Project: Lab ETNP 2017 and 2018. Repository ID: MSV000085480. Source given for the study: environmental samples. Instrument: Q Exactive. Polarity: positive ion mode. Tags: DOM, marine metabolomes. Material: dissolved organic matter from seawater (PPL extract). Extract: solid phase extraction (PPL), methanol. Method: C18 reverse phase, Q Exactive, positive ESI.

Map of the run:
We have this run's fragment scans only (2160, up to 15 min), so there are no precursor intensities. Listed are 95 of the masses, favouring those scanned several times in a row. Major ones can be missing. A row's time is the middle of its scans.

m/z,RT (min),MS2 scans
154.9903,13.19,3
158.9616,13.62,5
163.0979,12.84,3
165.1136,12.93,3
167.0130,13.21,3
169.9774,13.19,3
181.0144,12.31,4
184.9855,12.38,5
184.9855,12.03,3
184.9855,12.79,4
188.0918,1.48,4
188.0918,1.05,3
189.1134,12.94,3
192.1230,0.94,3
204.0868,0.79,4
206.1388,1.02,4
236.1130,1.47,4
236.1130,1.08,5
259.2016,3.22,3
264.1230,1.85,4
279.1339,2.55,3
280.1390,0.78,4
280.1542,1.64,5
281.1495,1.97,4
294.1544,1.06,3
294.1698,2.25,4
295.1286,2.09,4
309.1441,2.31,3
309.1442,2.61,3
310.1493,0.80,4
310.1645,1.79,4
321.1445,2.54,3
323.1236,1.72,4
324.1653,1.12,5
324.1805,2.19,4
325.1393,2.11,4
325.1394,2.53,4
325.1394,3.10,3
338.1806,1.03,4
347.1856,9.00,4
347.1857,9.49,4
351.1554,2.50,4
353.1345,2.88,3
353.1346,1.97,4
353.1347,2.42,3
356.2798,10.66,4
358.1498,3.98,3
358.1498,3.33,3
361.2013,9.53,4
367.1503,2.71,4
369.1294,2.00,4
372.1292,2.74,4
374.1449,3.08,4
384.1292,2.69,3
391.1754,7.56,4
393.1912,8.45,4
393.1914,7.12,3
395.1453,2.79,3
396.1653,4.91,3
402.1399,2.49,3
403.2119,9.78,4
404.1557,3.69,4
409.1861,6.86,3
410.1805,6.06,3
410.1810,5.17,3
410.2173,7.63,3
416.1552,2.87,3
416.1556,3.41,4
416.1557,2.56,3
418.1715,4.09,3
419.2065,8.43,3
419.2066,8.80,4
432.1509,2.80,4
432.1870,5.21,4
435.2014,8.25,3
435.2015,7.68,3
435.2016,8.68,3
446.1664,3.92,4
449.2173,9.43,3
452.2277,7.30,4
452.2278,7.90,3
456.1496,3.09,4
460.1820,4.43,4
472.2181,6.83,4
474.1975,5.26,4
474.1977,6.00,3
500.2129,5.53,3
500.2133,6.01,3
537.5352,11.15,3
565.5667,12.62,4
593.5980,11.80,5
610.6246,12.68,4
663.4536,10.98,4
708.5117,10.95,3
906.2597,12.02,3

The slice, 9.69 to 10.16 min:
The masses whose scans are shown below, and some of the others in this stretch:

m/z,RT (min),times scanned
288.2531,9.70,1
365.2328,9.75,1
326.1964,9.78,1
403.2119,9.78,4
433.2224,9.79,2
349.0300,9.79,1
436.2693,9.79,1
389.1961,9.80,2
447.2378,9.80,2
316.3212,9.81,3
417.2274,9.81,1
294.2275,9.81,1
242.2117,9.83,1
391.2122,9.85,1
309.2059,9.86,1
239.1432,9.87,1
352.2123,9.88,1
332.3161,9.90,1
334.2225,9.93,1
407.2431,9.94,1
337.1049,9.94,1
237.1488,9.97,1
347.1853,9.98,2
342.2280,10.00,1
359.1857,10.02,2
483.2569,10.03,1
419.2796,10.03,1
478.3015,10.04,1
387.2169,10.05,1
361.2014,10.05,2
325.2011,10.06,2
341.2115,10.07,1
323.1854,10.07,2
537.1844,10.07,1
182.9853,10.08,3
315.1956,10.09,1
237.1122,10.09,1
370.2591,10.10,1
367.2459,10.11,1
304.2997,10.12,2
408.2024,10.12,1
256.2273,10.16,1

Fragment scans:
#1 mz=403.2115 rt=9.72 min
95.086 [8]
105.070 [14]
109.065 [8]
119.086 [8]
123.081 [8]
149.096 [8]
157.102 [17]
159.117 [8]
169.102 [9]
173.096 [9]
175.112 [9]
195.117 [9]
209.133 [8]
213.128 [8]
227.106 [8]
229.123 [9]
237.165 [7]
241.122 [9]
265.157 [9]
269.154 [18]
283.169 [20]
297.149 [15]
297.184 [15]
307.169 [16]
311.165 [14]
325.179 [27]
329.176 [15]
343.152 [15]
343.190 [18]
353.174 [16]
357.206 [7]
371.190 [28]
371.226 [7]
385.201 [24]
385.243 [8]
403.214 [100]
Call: Losses from the precursor: H2O to 385.201, CH2O2 to 357.206, C2H4O2 to 343.190. Composition C23H31O6+; not identified further.
Candidates for C23H30O6 [M+H]+, with the chance of each: Cortisone acetate, CC(=O)OCC(=O)C1(O)CCC2C3CCC4=CC(=O)CCC4(C)C3C(=O)CC21C: 0.16 | C=C1CC23CC1(C)CCC2C12CCC(OC(C)=O)C(C)(C(=O)O1)C2C3C(=O)OC: 0.07 | C=C1CC23CC1(OC(C)=O)CCC2C12CCC(C)C(C)(C(=O)O1)C2C3C(=O)OC: 0.03 | other: 0.74

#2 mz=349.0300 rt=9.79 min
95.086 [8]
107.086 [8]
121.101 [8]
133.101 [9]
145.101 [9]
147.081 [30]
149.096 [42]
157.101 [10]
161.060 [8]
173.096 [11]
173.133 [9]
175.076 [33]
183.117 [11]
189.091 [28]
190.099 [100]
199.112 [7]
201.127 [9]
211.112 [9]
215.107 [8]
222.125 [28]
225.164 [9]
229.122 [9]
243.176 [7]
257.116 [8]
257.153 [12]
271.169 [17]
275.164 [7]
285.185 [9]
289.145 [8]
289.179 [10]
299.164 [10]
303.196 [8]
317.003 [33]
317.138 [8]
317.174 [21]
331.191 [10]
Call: Losses from the precursor: CH4O to 317.003. Low-mass fragments fit 145.101 C11H13+, 133.101 C10H13+, 121.101 C9H13+, 107.086 C8H11+, 95.086 C7H11+. Tentative formulas, best first: C14H14BrN4O2+ 0.20. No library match.

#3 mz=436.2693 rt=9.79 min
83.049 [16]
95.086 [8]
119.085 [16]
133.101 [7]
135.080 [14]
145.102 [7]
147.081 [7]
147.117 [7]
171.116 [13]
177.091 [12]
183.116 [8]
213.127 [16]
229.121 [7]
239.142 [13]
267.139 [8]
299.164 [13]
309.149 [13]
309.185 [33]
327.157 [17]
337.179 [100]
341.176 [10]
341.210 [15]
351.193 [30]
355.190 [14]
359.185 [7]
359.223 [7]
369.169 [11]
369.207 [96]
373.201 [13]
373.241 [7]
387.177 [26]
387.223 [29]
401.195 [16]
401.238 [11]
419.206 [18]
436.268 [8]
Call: Assigned product ions: 369.207 C23H29O4+, 337.179 C22H25O3+, 309.185 C21H25O2+, 119.085 C9H11+. C24H38NO6+; most likely C24H34O6 as [M+NH4]+. No structure assigned.

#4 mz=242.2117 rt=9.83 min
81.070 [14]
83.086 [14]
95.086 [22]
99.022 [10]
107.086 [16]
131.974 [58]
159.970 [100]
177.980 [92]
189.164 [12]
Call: Peaks explained: 107.086 C8H11+, 95.086 C7H11+. Composition C14H28NO2+; not identified further.

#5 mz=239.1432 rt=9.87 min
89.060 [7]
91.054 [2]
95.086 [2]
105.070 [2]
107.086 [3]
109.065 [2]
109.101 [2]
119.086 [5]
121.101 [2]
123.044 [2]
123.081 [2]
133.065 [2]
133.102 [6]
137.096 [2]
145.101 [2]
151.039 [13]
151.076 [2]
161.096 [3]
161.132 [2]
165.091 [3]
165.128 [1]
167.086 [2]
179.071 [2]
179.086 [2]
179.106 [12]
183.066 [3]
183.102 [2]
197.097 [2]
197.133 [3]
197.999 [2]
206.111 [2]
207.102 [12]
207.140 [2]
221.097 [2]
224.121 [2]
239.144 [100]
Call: Losses from the precursor: C2H2O to 197.133, C3H6 to 197.097, C6H6 to 161.096. Tentative composition C17H19O+. This scan alone may not settle the call.

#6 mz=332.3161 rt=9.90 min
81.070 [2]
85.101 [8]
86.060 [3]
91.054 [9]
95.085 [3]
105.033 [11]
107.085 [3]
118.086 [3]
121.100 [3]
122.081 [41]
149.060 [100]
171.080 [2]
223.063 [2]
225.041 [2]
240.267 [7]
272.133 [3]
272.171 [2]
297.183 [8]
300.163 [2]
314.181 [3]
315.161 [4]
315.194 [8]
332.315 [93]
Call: Tentative composition C19H42NO3+. This scan alone may not settle the call.

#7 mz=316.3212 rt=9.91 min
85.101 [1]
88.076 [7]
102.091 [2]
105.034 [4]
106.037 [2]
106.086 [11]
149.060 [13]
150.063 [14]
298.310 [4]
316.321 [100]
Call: Losses from the precursor: H2O to 298.310. Assigned product ions: 298.310 C19H40NO+, 85.101 C6H13+. Composition C19H42NO2+; not identified further.

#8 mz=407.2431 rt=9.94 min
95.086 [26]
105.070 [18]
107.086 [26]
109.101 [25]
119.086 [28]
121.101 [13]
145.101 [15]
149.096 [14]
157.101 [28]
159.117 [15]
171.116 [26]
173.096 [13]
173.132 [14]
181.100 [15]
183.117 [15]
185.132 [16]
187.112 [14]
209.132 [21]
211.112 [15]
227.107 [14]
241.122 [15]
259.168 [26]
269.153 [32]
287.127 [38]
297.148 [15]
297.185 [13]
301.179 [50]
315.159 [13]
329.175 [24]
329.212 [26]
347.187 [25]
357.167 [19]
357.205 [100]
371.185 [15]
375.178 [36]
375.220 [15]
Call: Fragment formulas: 357.205 C22H29O4+, 301.179 C19H25O3+, 171.116 C13H15+, 157.101 C12H13+, 119.086 C9H11+, 107.086 C8H11+. C23H35O6+; most likely C23H34O6 as [M+H]+. No structure assigned.
Candidates for C23H34O6 [M+H]+, with the chance of each: COC1=CC(C)C2CC3OC(=O)CC4C(C)C(OC)C(OC)C(C2(C)C1=O)C34C: 0.13 | COC1=CC(C)C2CC3OC(OC)CC4C(C)C5OCOC5C(C2(C)C1=O)C34C (in silico): 0.04 | other: 0.83

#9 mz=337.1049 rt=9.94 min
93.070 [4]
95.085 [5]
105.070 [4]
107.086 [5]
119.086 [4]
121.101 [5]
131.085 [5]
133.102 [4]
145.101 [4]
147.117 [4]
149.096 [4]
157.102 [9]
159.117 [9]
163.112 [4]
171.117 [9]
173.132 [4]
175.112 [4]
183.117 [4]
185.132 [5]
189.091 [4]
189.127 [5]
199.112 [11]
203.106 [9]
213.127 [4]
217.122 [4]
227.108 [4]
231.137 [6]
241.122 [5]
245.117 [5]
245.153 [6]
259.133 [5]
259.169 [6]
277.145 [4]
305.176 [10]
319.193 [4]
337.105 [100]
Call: Composition C18H18NaO5+; not identified further. Another ion of the same compound would help confirm this.

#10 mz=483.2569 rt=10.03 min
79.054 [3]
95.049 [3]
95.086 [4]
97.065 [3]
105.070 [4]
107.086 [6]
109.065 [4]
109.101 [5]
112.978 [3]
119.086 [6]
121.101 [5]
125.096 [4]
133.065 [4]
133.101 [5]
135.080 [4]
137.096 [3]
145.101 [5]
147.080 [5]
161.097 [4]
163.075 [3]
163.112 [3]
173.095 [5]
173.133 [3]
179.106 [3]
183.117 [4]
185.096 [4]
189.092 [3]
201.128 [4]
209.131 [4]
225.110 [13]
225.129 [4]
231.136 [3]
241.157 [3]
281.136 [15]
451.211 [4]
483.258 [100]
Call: C23H40NaO9+; most likely C23H40O9 as [M+Na]+. No structure assigned. This scan alone may not settle the call.

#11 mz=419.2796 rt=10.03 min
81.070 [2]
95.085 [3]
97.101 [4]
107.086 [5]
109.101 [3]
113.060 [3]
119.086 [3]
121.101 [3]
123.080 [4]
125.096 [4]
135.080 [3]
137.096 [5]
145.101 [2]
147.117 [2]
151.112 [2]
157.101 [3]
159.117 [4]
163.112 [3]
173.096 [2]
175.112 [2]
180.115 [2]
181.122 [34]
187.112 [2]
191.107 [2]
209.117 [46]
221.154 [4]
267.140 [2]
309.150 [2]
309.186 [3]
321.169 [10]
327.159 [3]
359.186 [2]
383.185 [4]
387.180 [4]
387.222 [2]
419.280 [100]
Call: Fragment formulas: 321.169 C18H25O5+, 209.117 C12H17O3+, 181.122 C11H17O2+, 107.086 C8H11+. Likely smenopyrone, CCc1oc(C(C)C(O)C(C)C2=C(C)C(=O)C(C)C(C(C)CC)O2)c(C)c(=O)c1C or a close isomer (C25H38O5, [M+H]+). Class: Prenol lipids.
Candidates for C25H38O5 [M+H]+, with the chance of each: smenopyrone, CCc1oc(C(C)C(O)C(C)C2=C(C)C(=O)C(C)C(C(C)CC)O2)c(C)c(=O)c1C: 0.39 | other: 0.61

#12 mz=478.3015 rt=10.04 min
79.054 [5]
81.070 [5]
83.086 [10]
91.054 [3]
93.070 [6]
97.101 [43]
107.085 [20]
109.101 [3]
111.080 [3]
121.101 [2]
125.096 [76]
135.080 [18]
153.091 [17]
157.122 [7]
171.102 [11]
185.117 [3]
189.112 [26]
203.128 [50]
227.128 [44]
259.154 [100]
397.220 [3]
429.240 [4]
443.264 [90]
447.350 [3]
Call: Elutes with scan 10, and together they fit one molecule, C23H40O9, as [M+Na]+ there and [M+NH4]+ here. The ion is then C23H44NO9+.

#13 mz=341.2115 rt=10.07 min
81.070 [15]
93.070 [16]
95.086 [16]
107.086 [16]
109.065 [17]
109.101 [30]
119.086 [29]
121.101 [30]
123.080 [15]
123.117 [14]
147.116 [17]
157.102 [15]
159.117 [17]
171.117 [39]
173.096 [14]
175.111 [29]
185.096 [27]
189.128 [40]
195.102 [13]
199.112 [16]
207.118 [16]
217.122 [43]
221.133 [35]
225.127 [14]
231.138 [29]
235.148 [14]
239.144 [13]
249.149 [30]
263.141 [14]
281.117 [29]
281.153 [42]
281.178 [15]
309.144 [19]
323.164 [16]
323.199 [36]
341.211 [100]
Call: Composition C22H29O3+; not identified further.

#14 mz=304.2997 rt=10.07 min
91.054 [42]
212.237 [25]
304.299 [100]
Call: [M]+ of C21H38N: Benzododecinium, CCCCCCCCCCCC[N+](C)(C)Cc1ccccc1, or an isomer much like it. Class: Benzene and substituted derivatives.

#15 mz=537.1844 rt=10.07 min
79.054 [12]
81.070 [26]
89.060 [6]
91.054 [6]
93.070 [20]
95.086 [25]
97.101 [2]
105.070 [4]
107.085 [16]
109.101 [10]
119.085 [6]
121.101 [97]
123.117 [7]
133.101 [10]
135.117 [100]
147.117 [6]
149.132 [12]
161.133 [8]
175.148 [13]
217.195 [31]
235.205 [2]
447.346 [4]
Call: Low-mass fragments fit 135.117 C10H15+, 121.101 C9H13+, 95.086 C7H11+, 93.070 C7H9+, 81.070 C6H9+. Tentative formulas, best first: C40H25O2+ 0.14. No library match.

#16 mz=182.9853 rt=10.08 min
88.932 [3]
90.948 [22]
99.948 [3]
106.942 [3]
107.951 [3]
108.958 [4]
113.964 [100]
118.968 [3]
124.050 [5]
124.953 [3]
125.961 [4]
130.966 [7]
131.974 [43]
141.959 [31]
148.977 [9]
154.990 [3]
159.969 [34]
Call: Reads as inorganic or metal-containing ion.

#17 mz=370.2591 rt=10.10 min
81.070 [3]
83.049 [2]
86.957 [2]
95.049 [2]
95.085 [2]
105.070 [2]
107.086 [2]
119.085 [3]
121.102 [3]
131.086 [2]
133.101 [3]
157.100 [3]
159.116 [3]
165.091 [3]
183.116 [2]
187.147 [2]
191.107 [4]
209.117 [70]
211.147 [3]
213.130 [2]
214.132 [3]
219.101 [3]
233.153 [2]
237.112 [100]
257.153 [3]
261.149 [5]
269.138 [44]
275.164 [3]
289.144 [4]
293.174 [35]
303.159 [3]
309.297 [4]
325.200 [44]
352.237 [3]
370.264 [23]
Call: Losses from the precursor: C2H7N to 325.200. Tentative composition C20H36NO5+.

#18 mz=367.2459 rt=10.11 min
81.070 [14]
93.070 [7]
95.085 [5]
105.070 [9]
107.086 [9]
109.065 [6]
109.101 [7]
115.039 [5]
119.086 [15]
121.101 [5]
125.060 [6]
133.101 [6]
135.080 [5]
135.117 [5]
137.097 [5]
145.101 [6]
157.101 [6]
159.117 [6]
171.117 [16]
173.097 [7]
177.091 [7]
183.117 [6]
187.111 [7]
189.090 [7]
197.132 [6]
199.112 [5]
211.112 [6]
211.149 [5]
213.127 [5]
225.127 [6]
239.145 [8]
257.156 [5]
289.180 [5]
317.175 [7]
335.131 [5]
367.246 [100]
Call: C19H36NaO5+; most likely C19H36O5 as [M+Na]+. No structure assigned. Another ion of the same compound would help confirm this.

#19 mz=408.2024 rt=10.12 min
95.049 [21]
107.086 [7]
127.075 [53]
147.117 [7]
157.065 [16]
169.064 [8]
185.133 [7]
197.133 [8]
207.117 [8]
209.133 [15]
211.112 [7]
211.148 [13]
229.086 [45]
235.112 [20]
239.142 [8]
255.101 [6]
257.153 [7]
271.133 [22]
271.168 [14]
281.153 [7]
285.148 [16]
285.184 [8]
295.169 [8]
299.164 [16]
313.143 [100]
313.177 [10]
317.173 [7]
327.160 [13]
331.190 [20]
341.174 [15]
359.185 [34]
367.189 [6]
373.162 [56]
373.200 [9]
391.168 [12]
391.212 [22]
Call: C21H30NO7+; most likely C21H26O7 as [M+NH4]+. No structure assigned.

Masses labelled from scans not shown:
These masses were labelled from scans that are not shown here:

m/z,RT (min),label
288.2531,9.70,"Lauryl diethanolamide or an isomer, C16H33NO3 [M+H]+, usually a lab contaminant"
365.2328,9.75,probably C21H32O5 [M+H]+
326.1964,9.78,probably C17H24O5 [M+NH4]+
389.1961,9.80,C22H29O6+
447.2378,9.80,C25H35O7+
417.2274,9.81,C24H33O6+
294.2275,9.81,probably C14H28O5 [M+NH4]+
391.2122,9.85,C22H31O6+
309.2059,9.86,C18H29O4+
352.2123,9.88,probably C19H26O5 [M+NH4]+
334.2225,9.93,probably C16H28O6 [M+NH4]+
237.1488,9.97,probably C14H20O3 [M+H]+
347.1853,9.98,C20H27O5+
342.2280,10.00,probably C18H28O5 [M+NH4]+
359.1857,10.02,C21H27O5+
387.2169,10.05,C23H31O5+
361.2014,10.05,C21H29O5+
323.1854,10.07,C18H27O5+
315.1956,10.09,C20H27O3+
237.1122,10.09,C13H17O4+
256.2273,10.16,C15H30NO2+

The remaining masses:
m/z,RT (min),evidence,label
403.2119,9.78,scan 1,C23H31O6+
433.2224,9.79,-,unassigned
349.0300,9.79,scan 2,unassigned
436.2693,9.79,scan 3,probably C24H34O6 [M+NH4]+
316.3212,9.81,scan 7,probably C19H42NO2+
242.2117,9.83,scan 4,probably C14H28NO2+
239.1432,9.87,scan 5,tentatively C17H19O+
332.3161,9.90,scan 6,tentatively C19H42NO3+
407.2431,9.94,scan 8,probably C23H34O6 [M+H]+
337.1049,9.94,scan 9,probably C18H18NaO5+
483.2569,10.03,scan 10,probably C23H40O9 [M+Na]+
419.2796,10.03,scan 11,"likely smenopyrone or an isomer, C25H38O5 [M+H]+"
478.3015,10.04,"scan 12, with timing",probably [M+NH4]+ of the molecule that gives 483.2569 (C23H40O9)
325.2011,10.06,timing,probably [M+H]+ of the molecule that gives 342.2280 (C18H28O5)
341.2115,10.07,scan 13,C22H29O3+
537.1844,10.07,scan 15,unassigned
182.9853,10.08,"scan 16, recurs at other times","probably an inorganic or metal-containing ion (perhaps background, or a peak's tail)"
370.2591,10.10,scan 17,tentatively C20H36NO5+
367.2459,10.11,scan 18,probably C19H36O5 [M+Na]+
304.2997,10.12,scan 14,"Benzododecinium or an isomer, C21H38N [M]+, usually a lab contaminant"
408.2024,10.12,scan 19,probably C21H26O7 [M+NH4]+

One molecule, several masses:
- At 10.00 min, 2 masses probably come from one molecule, C18H28O5: 342.2280 [M+NH4]+ and 325.2011 [M+H]+.
- At 10.03 min, 2 masses probably come from one molecule, C23H40O9: 483.2569 [M+Na]+ and 478.3015 [M+NH4]+.